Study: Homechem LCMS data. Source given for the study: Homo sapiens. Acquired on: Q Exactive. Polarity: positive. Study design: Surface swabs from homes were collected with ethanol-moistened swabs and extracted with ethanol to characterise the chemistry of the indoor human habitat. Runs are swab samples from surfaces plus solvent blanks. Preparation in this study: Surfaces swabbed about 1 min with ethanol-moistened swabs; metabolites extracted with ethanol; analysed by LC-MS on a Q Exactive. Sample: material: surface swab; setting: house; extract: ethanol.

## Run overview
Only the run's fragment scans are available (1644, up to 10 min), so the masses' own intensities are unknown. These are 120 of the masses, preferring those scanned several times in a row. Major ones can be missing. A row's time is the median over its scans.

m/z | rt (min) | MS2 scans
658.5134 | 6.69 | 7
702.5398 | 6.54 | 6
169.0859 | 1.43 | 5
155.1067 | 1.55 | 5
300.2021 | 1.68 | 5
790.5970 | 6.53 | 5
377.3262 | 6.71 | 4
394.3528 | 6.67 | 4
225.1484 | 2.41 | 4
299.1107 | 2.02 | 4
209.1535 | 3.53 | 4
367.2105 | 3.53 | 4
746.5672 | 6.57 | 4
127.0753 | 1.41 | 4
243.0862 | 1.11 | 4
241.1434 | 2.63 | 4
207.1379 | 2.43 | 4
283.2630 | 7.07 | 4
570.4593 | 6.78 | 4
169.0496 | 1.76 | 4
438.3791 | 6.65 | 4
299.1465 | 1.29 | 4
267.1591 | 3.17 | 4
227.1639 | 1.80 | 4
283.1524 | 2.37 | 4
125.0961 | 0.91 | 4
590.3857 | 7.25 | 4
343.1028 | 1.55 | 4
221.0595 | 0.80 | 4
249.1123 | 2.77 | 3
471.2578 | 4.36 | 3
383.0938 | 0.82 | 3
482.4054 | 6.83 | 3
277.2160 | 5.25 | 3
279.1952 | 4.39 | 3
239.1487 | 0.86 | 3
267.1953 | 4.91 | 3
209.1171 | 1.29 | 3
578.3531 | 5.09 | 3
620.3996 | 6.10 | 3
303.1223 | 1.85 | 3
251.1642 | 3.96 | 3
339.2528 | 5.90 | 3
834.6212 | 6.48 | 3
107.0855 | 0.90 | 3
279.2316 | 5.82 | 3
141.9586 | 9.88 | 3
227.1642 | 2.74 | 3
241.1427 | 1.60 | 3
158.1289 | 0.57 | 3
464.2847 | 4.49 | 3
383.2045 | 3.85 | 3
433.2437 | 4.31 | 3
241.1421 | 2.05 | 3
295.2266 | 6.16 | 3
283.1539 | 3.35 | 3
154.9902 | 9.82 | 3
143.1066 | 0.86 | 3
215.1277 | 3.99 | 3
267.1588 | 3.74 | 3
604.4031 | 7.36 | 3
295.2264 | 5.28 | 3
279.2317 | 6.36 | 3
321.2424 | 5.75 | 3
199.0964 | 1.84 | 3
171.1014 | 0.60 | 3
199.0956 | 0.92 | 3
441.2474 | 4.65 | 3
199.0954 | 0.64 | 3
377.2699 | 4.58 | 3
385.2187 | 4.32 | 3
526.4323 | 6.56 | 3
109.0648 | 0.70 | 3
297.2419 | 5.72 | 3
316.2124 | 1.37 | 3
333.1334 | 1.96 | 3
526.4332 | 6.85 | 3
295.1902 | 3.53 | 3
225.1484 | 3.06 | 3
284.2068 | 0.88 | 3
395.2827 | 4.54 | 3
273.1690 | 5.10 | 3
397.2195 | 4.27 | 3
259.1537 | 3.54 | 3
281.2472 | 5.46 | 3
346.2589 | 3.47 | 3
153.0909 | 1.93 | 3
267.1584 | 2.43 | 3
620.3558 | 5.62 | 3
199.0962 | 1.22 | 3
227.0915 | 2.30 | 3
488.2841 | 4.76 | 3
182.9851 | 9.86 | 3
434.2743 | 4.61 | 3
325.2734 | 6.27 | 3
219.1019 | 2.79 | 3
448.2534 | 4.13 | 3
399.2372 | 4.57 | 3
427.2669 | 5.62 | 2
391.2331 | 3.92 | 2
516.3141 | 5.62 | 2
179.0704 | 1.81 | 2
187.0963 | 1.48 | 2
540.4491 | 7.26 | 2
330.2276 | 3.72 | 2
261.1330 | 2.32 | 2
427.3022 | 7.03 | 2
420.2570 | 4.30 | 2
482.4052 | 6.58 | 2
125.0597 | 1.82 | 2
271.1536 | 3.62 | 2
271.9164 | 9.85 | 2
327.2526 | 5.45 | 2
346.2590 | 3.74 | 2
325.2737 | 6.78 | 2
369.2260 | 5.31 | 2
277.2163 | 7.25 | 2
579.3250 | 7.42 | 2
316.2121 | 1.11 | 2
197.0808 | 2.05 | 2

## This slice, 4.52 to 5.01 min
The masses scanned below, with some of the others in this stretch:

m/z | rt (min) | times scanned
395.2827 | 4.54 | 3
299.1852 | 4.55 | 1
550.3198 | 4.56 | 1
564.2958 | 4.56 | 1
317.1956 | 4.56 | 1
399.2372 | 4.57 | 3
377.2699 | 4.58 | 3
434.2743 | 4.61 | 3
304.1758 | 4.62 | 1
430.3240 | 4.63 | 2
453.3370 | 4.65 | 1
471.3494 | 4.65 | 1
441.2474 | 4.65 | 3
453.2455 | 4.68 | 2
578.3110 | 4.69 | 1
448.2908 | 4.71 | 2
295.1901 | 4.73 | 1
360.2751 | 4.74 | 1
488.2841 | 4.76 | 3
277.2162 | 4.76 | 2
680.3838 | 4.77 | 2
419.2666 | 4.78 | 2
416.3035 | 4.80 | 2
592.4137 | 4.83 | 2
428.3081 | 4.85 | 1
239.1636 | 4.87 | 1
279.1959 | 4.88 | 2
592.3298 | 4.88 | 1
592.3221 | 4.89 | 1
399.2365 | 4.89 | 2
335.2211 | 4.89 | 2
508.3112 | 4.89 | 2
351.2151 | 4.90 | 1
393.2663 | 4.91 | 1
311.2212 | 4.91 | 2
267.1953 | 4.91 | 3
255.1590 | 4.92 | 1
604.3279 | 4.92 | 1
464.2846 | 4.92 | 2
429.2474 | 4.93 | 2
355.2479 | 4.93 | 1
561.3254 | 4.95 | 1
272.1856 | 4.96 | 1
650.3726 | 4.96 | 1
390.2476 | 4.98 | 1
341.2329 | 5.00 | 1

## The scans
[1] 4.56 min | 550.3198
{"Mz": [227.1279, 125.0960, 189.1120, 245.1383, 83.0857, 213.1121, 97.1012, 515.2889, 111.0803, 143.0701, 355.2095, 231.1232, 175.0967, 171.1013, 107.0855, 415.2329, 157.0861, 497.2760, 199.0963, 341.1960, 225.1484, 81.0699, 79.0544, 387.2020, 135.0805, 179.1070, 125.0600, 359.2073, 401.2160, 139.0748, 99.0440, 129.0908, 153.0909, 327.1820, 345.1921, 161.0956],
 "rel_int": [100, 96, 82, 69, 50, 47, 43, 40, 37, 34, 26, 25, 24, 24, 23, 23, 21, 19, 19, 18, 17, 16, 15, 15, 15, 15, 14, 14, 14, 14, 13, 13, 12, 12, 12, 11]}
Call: Best ion formula, uncertain: C26H48NO11+.
Fragment ions: 497.2760 C26H41O9+; 415.2329 C21H35O8+; 401.2160 C20H33O8+; 387.2020 C19H31O8+; 359.2073 C18H31O7+; 345.1921 C17H29O7+; 341.1960 C18H29O6+; 245.1383 C12H21O5+; 231.1232 C11H19O5+; 227.1279 C12H19O4+; 225.1484 C13H21O3+; 213.1121 C11H17O4+; 199.0963 C10H15O4+; 189.1120 C9H17O4+; 179.1070 C11H15O2+; 175.0967 C8H15O4+; 171.1013 C9H15O3+; 161.0956 C11H13O+; 157.0861 C8H13O3+; 153.0909 C9H13O2+; 143.0701 C7H11O3+; 139.0748 C8H11O2+; 129.0908 C7H13O2+; 125.0600 C7H9O2+; 111.0803 C7H11O+; 107.0855 C8H11+; 99.0440 C5H7O2+; 97.1012 C7H13+; 83.0857 C6H11+; 81.0699 C6H9+; 79.0544 C6H7+

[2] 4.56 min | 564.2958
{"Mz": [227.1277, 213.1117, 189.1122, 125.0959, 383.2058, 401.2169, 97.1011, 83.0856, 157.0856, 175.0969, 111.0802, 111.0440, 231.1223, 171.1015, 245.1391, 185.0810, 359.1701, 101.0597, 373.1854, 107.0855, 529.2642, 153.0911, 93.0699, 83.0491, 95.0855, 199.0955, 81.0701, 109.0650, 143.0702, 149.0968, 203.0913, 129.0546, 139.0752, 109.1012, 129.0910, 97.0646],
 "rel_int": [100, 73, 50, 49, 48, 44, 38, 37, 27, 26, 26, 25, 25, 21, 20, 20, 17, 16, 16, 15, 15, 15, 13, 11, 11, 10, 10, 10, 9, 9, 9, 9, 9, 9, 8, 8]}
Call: Fragments with one fitting formula: 171.1015 C9H15O3+, 143.0702 C7H11O3+, 129.0910 C7H13O2+, 129.0546 C6H9O3+, 111.0802 C7H11O+, 111.0440 C6H7O2+, 109.1012 C8H13+, 109.0650 C7H9O+, 107.0855 C8H11+, 101.0597 C5H9O2+, 97.1011 C7H13+, 97.0646 C6H9O+, 95.0855 C7H11+, 93.0699 C7H9+, 83.0856 C6H11+, 83.0491 C5H7O+, 81.0701 C6H9+.

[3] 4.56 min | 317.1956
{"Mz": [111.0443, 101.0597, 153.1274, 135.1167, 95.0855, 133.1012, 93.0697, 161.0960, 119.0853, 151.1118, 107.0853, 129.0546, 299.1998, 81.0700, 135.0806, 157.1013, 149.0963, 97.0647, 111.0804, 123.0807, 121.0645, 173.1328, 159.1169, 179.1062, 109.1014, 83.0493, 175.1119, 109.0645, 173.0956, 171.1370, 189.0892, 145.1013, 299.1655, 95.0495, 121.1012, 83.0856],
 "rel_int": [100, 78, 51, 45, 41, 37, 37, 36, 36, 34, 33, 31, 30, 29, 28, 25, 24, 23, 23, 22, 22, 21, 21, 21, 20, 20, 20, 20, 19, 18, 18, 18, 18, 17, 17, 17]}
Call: Best ion formula, uncertain: C16H29O6+. This scan alone may not settle the call.
Fragment ions: 173.1328 C13H17+; 173.0956 C12H13O+; 171.1370 C10H19O2+; 161.0960 C11H13O+; 159.1169 C12H15+; 157.1013 C12H13+; 153.1274 C10H17O+; 151.1118 C10H15O+; 149.0963 C10H13O+; 145.1013 C11H13+; 135.1167 C10H15+; 133.1012 C10H13+; 129.0546 C6H9O3+; 121.0645 C8H9O+; 119.0853 C9H11+; 111.0804 C7H11O+; 111.0443 C6H7O2+; 109.1014 C8H13+; 109.0645 C7H9O+; 107.0853 C8H11+; 101.0597 C5H9O2+; 97.0647 C6H9O+; 95.0855 C7H11+; 95.0495 C6H7O+; 93.0697 C7H9+; 83.0856 C6H11+; 83.0493 C5H7O+; 81.0700 C6H9+

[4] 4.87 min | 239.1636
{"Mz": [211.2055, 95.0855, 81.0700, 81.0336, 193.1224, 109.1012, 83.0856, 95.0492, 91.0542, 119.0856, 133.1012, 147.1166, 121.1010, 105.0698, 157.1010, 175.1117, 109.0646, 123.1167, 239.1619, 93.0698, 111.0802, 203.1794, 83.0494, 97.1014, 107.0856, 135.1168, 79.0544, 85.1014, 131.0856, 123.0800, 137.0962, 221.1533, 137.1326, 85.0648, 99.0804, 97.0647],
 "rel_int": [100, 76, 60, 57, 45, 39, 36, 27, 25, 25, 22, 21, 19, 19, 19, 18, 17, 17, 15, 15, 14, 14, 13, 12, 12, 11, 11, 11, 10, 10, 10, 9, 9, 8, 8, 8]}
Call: Composition C14H23O3+; not identified further.
Fragment ions: 239.1619 precursor; 221.1533 C14H21O2+; 193.1224 C12H17O2+; 175.1117 C12H15O+; 157.1010 C12H13+; 147.1166 C11H15+; 137.1326 C10H17+; 137.0962 C9H13O+; 135.1168 C10H15+; 133.1012 C10H13+; 131.0856 C10H11+; 123.1167 C9H15+; 119.0856 C9H11+; 111.0802 C7H11O+; 109.1012 C8H13+; 109.0646 C7H9O+; 107.0856 C8H11+; 105.0698 C8H9+; 99.0804 C6H11O+; 97.1014 C7H13+; 97.0647 C6H9O+; 95.0855 C7H11+; 95.0492 C6H7O+; 93.0698 C7H9+; 91.0542 C7H7+; 85.1014 C6H13+; 85.0648 C5H9O+; 83.0856 C6H11+; 83.0494 C5H7O+; 81.0700 C6H9+; 81.0336 C5H5O+; 79.0544 C6H7+

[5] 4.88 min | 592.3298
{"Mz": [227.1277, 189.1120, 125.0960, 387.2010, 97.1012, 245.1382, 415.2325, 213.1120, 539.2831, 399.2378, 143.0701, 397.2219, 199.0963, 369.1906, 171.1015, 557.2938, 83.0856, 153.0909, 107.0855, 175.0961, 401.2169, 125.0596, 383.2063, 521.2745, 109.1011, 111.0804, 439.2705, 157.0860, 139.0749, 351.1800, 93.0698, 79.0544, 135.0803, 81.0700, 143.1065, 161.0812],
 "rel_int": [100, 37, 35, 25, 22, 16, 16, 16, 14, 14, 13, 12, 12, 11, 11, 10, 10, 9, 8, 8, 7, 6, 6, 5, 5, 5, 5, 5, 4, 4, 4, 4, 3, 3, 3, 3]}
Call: Best ion formula, uncertain: C28H50NO12+.
Fragment ions: 557.2938 C28H45O11+; 539.2831 C28H43O10+; 521.2745 C28H41O9+; 439.2705 C24H39O7+; 415.2325 C21H35O8+; 401.2169 C20H33O8+; 399.2378 C21H35O7+; 397.2219 C21H33O7+; 387.2010 C19H31O8+; 383.2063 C20H31O7+; 369.1906 C19H29O7+; 245.1382 C12H21O5+; 227.1277 C12H19O4+; 213.1120 C11H17O4+; 199.0963 C10H15O4+; 189.1120 C9H17O4+; 175.0961 C8H15O4+; 171.1015 C9H15O3+; 157.0860 C8H13O3+; 153.0909 C9H13O2+; 143.0701 C7H11O3+; 139.0749 C8H11O2+; 125.0596 C7H9O2+; 111.0804 C7H11O+; 109.1011 C8H13+; 107.0855 C8H11+; 97.1012 C7H13+; 83.0856 C6H11+

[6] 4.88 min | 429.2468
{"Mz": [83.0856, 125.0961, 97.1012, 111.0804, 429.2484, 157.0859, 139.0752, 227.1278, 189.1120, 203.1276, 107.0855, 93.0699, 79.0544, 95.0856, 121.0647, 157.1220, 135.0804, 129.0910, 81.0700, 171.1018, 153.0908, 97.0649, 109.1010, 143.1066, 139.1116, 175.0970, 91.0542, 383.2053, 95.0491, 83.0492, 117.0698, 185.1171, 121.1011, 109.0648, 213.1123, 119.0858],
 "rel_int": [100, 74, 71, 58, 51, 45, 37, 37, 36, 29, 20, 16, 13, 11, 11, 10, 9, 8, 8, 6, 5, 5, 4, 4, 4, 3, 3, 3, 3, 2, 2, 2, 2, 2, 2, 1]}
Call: Best ion formula, uncertain: C22H37O8+.
Fragment ions: 429.2484 precursor; 227.1278 C12H19O4+; 203.1276 C10H19O4+; 189.1120 C9H17O4+; 171.1018 C9H15O3+; 157.1220 C9H17O2+; 157.0859 C8H13O3+; 153.0908 C9H13O2+; 139.0752 C8H11O2+; 129.0910 C7H13O2+; 121.0647 C8H9O+; 111.0804 C7H11O+; 107.0855 C8H11+; 97.1012 C7H13+; 97.0649 C6H9O+; 95.0856 C7H11+; 93.0699 C7H9+; 83.0856 C6H11+; 81.0700 C6H9+; 79.0544 C6H7+

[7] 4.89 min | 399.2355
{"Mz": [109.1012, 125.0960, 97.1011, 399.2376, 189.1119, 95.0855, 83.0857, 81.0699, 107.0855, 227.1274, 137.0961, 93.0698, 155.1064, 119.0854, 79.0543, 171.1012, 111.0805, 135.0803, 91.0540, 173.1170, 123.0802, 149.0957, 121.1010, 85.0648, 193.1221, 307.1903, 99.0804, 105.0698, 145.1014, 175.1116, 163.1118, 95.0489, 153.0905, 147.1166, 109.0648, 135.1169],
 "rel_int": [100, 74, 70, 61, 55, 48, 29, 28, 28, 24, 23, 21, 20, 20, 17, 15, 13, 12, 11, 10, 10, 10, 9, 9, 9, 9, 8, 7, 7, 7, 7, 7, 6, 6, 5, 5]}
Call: Ion C21H35O7+, likely [M+H]+ of C21H34O7; structure open.
Fragment ions: 399.2376 precursor; 307.1903 C18H27O4+; 227.1274 C12H19O4+; 193.1221 C12H17O2+; 189.1119 C9H17O4+; 175.1116 C12H15O+; 173.1170 C9H17O3+; 171.1012 C9H15O3+; 163.1118 C11H15O+; 155.1064 C9H15O2+; 153.0905 C9H13O2+; 149.0957 C10H13O+; 147.1166 C11H15+; 145.1014 C11H13+; 137.0961 C9H13O+; 135.1169 C10H15+; 119.0854 C9H11+; 111.0805 C7H11O+; 109.1012 C8H13+; 109.0648 C7H9O+; 107.0855 C8H11+; 105.0698 C8H9+; 99.0804 C6H11O+; 97.1011 C7H13+; 95.0855 C7H11+; 95.0489 C6H7O+; 93.0698 C7H9+; 91.0540 C7H7+; 85.0648 C5H9O+; 83.0857 C6H11+; 81.0699 C6H9+; 79.0543 C6H7+

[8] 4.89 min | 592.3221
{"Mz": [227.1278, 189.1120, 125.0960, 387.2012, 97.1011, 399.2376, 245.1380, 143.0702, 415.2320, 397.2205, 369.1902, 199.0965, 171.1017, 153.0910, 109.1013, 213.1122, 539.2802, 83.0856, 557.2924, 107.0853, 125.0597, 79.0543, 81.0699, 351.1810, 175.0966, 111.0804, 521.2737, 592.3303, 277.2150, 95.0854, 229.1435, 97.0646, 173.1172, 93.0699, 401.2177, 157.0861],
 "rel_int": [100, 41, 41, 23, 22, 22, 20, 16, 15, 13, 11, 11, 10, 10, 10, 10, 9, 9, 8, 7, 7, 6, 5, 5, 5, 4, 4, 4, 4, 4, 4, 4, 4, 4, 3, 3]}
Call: Fragments with one fitting formula: 171.1017 C9H15O3+, 143.0702 C7H11O3+, 125.0597 C7H9O2+, 109.1013 C8H13+, 107.0853 C8H11+, 97.1011 C7H13+, 83.0856 C6H11+, 81.0699 C6H9+, 79.0543 C6H7+. Tentative formulas, best first: C30H46N3O9+ 0.41.

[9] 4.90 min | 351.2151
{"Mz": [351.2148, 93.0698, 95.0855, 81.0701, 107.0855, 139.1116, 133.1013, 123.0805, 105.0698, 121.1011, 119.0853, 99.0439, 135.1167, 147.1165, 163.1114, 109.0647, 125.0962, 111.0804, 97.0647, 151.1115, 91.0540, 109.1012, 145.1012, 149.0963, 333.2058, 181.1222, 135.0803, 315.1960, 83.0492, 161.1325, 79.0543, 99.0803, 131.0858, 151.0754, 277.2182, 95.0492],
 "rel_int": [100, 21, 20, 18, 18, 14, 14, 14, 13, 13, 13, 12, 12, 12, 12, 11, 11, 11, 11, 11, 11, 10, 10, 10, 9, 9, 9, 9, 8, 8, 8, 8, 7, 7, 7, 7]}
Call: Best ion formula, uncertain: C18H32NaO5+.
Fragment ions: 351.2148 precursor; 181.1222 C11H17O2+; 163.1114 C11H15O+; 161.1325 C12H17+; 151.1115 C10H15O+; 151.0754 C9H11O2+; 149.0963 C10H13O+; 147.1165 C11H15+; 145.1012 C11H13+; 139.1116 C9H15O+; 135.1167 C10H15+; 133.1013 C10H13+; 131.0858 C10H11+; 119.0853 C9H11+; 111.0804 C7H11O+; 109.1012 C8H13+; 109.0647 C7H9O+; 107.0855 C8H11+; 105.0698 C8H9+; 99.0803 C6H11O+; 99.0439 C5H7O2+; 97.0647 C6H9O+; 95.0855 C7H11+; 95.0492 C6H7O+; 93.0698 C7H9+; 91.0540 C7H7+; 83.0492 C5H7O+; 81.0701 C6H9+; 79.0543 C6H7+

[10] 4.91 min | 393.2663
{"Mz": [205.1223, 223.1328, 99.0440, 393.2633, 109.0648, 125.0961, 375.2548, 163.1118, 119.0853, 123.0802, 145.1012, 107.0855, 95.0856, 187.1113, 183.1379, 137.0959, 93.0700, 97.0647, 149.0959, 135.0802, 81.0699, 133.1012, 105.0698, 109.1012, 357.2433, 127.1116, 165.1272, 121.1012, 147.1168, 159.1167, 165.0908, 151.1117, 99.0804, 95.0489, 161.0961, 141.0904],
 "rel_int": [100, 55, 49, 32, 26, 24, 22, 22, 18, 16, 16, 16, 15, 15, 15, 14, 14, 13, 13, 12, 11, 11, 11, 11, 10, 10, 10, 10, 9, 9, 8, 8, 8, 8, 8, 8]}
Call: Best ion formula, uncertain: C23H37O5+.
Fragment ions: 393.2633 precursor; 357.2433 C23H33O3+; 223.1328 C13H19O3+; 205.1223 C13H17O2+; 187.1113 C13H15O+; 183.1379 C11H19O2+; 165.1272 C11H17O+; 165.0908 C10H13O2+; 163.1118 C11H15O+; 161.0961 C11H13O+; 159.1167 C12H15+; 151.1117 C10H15O+; 149.0959 C10H13O+; 147.1168 C11H15+; 145.1012 C11H13+; 141.0904 C8H13O2+; 137.0959 C9H13O+; 133.1012 C10H13+; 127.1116 C8H15O+; 119.0853 C9H11+; 109.1012 C8H13+; 109.0648 C7H9O+; 107.0855 C8H11+; 105.0698 C8H9+; 99.0804 C6H11O+; 99.0440 C5H7O2+; 97.0647 C6H9O+; 95.0856 C7H11+; 95.0489 C6H7O+; 93.0700 C7H9+; 81.0699 C6H9+

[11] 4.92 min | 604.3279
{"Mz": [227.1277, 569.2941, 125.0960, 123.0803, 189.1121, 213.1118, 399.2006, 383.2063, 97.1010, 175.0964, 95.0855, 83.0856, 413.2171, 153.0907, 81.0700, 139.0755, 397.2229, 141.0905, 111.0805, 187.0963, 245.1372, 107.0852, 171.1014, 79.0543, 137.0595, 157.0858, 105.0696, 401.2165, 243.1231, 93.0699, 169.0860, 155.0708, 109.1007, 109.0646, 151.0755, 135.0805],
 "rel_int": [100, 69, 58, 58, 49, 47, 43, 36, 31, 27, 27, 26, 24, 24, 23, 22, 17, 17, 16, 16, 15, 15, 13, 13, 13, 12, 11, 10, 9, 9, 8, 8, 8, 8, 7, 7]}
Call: Fragments with one fitting formula: 171.1014 C9H15O3+, 157.0858 C8H13O3+, 155.0708 C8H11O3+, 151.0755 C9H11O2+, 111.0805 C7H11O+, 109.1007 C8H13+, 109.0646 C7H9O+, 107.0852 C8H11+, 105.0696 C8H9+, 97.1010 C7H13+, 95.0855 C7H11+, 93.0699 C7H9+, 83.0856 C6H11+, 81.0700 C6H9+, 79.0543 C6H7+.

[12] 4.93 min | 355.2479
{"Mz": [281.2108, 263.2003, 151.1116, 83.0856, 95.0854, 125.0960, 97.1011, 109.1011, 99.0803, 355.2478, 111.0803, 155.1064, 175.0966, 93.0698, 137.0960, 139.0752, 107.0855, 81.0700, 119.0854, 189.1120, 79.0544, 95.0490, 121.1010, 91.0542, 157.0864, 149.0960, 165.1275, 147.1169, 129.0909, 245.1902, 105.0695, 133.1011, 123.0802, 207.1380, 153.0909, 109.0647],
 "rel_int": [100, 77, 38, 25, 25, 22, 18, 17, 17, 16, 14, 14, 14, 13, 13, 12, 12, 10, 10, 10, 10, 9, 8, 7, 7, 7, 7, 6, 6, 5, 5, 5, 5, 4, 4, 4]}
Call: Ion C20H35O5+, likely [M+H]+ of C20H34O5; structure open.
Fragment ions: 355.2478 precursor; 281.2108 C17H29O3+; 263.2003 C17H27O2+; 245.1902 C17H25O+; 189.1120 C9H17O4+; 175.0966 C8H15O4+; 165.1275 C11H17O+; 157.0864 C8H13O3+; 155.1064 C9H15O2+; 151.1116 C10H15O+; 149.0960 C10H13O+; 147.1169 C11H15+; 139.0752 C8H11O2+; 137.0960 C9H13O+; 133.1011 C10H13+; 129.0909 C7H13O2+; 119.0854 C9H11+; 111.0803 C7H11O+; 109.1011 C8H13+; 107.0855 C8H11+; 105.0695 C8H9+; 99.0803 C6H11O+; 97.1011 C7H13+; 95.0854 C7H11+; 95.0490 C6H7O+; 93.0698 C7H9+; 91.0542 C7H7+; 83.0856 C6H11+; 81.0700 C6H9+; 79.0544 C6H7+

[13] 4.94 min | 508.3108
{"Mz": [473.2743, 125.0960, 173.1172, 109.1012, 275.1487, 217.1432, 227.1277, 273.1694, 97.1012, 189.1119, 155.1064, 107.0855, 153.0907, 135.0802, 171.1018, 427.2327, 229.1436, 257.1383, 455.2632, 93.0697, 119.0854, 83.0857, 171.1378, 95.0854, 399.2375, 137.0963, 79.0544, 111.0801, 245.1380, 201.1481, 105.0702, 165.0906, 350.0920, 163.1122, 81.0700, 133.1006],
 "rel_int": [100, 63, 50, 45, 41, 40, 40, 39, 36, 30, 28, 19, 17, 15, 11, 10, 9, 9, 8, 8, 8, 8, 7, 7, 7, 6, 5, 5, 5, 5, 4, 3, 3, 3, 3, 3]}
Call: Ion C24H46NO10+, likely [M+NH4]+ of C24H42O10; structure open.
Fragment ions: 473.2743 C24H41O9+; 455.2632 C24H39O8+; 427.2327 C22H35O8+; 399.2375 C21H35O7+; 275.1487 C13H23O6+; 273.1694 C14H25O5+; 257.1383 C13H21O5+; 245.1380 C12H21O5+; 229.1436 C12H21O4+; 227.1277 C12H19O4+; 217.1432 C11H21O4+; 201.1481 C11H21O3+; 189.1119 C9H17O4+; 173.1172 C9H17O3+; 171.1378 C10H19O2+; 171.1018 C9H15O3+; 155.1064 C9H15O2+; 153.0907 C9H13O2+; 137.0963 C9H13O+; 119.0854 C9H11+; 111.0801 C7H11O+; 109.1012 C8H13+; 107.0855 C8H11+; 97.1012 C7H13+; 95.0854 C7H11+; 93.0697 C7H9+; 83.0857 C6H11+; 79.0544 C6H7+

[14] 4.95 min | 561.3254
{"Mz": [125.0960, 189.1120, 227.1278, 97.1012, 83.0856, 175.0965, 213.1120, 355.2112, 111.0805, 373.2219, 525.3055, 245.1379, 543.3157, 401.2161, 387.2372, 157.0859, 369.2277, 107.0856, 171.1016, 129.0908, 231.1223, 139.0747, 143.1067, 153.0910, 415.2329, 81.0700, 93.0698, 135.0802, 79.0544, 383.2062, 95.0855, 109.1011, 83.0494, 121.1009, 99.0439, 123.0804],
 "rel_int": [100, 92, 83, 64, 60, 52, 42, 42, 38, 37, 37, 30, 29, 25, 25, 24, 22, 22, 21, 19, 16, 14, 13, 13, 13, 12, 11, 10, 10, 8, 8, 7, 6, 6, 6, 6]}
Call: Best ion formula, uncertain: C28H49O11+.
Fragment ions: 543.3157 C28H47O10+; 525.3055 C28H45O9+; 415.2329 C21H35O8+; 401.2161 C20H33O8+; 387.2372 C20H35O7+; 383.2062 C20H31O7+; 373.2219 C19H33O7+; 369.2277 C20H33O6+; 355.2112 C19H31O6+; 245.1379 C12H21O5+; 231.1223 C11H19O5+; 227.1278 C12H19O4+; 213.1120 C11H17O4+; 189.1120 C9H17O4+; 175.0965 C8H15O4+; 171.1016 C9H15O3+; 157.0859 C8H13O3+; 153.0910 C9H13O2+; 143.1067 C8H15O2+; 139.0747 C8H11O2+; 129.0908 C7H13O2+; 111.0805 C7H11O+; 109.1011 C8H13+; 107.0856 C8H11+; 99.0439 C5H7O2+; 97.1012 C7H13+; 95.0855 C7H11+; 93.0698 C7H9+; 83.0856 C6H11+; 83.0494 C5H7O+; 81.0700 C6H9+; 79.0544 C6H7+

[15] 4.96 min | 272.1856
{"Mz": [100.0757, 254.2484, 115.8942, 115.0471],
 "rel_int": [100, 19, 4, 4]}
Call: Ion C14H26NO4+, likely [M+H]+ of C14H25NO4; structure open.
Fragment ions: 100.0757 C5H10NO+

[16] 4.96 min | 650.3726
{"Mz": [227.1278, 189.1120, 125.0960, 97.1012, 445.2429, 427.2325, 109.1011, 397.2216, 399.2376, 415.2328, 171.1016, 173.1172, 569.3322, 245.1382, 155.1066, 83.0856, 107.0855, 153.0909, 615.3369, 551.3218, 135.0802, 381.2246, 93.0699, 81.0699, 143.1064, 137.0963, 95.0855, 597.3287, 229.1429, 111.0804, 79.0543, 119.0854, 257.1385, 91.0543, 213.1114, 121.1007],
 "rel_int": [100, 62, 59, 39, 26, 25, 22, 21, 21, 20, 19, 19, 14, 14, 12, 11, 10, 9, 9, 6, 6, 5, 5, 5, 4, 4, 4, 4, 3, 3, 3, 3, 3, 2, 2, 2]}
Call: Best ion formula, uncertain: C31H56NO13+.
Fragment ions: 615.3369 C31H51O12+; 569.3322 C30H49O10+; 551.3218 C30H47O9+; 445.2429 C22H37O9+; 427.2325 C22H35O8+; 415.2328 C21H35O8+; 399.2376 C21H35O7+; 397.2216 C21H33O7+; 245.1382 C12H21O5+; 227.1278 C12H19O4+; 189.1120 C9H17O4+; 173.1172 C9H17O3+; 171.1016 C9H15O3+; 155.1066 C9H15O2+; 153.0909 C9H13O2+; 143.1064 C8H15O2+; 109.1011 C8H13+; 107.0855 C8H11+; 97.1012 C7H13+; 93.0699 C7H9+; 83.0856 C6H11+; 81.0699 C6H9+

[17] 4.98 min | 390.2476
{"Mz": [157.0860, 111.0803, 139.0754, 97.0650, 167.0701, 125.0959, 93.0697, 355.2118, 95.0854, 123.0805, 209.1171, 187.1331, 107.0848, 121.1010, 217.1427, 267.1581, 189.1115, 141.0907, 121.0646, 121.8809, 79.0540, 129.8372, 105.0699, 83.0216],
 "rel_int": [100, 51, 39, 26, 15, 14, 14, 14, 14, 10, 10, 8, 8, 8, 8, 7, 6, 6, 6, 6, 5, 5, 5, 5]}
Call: Tentative formulas, best first: C19H36NO7+ 0.59. Assuming C19H36NO7+: fragment formulas: 355.2118 C19H31O6+, 217.1427 C11H21O4+, 209.1171 C12H17O3+, 189.1115 C9H17O4+, 187.1331 C10H19O3+, 167.0701 C9H11O3+, 157.0860 C8H13O3+, 141.0907 C8H13O2+, 139.0754 C8H11O2+, 121.0646 C8H9O+, 111.0803 C7H11O+, 107.0848 C8H11+, 105.0699 C8H9+, 97.0650 C6H9O+, 95.0854 C7H11+, 93.0697 C7H9+, 79.0540 C6H7+.

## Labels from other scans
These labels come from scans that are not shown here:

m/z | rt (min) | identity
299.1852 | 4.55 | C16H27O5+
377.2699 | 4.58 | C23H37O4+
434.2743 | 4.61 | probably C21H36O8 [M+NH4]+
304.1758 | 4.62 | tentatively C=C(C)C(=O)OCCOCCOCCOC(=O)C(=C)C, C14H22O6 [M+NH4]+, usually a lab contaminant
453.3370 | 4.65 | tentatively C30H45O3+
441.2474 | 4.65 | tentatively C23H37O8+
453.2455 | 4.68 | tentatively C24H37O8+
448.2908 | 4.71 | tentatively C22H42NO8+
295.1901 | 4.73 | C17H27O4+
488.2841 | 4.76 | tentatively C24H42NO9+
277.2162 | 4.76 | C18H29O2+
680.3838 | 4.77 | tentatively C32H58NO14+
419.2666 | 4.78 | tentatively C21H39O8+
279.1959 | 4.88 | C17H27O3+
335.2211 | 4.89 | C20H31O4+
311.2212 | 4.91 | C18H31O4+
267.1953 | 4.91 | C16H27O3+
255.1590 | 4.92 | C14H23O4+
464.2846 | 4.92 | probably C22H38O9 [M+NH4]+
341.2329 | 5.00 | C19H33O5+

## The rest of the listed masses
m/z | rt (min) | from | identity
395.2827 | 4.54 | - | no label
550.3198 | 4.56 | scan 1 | tentatively C26H48NO11+
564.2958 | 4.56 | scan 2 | no label
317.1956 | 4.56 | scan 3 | tentatively C16H29O6+
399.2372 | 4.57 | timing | probably [M+H-H2O]+ of the molecule that gives 434.2743 (C21H36O8)
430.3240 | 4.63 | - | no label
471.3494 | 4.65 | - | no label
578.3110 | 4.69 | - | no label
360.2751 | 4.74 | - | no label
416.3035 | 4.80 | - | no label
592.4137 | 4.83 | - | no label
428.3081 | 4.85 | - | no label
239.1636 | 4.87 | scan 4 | C14H23O3+
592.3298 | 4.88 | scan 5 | tentatively C28H50NO12+
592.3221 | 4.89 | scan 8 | no label
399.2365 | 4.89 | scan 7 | probably C21H34O7 [M+H]+
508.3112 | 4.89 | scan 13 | probably C24H42O10 [M+NH4]+
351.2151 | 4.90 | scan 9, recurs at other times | tentatively C18H32NaO5+ (perhaps background, or a peak's tail)
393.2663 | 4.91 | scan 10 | tentatively C23H37O5+
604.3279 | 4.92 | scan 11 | no label
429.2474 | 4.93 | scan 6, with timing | probably [M+H-H2O]+ of the molecule that gives 464.2846 (C22H38O9)
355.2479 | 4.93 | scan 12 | probably C20H34O5 [M+H]+
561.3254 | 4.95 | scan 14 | tentatively C28H49O11+
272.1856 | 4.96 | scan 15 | probably C14H25NO4 [M+H]+
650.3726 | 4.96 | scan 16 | tentatively C31H56NO13+
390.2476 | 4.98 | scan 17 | no label

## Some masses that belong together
- At 4.61 min, 2 masses probably come from one molecule, C21H36O8: 434.2743 [M+NH4]+ and 399.2372 [M+H-H2O]+.
- At 4.92 min, 2 masses probably come from one molecule, C22H38O9: 464.2846 [M+NH4]+ and 429.2474 [M+H-H2O]+.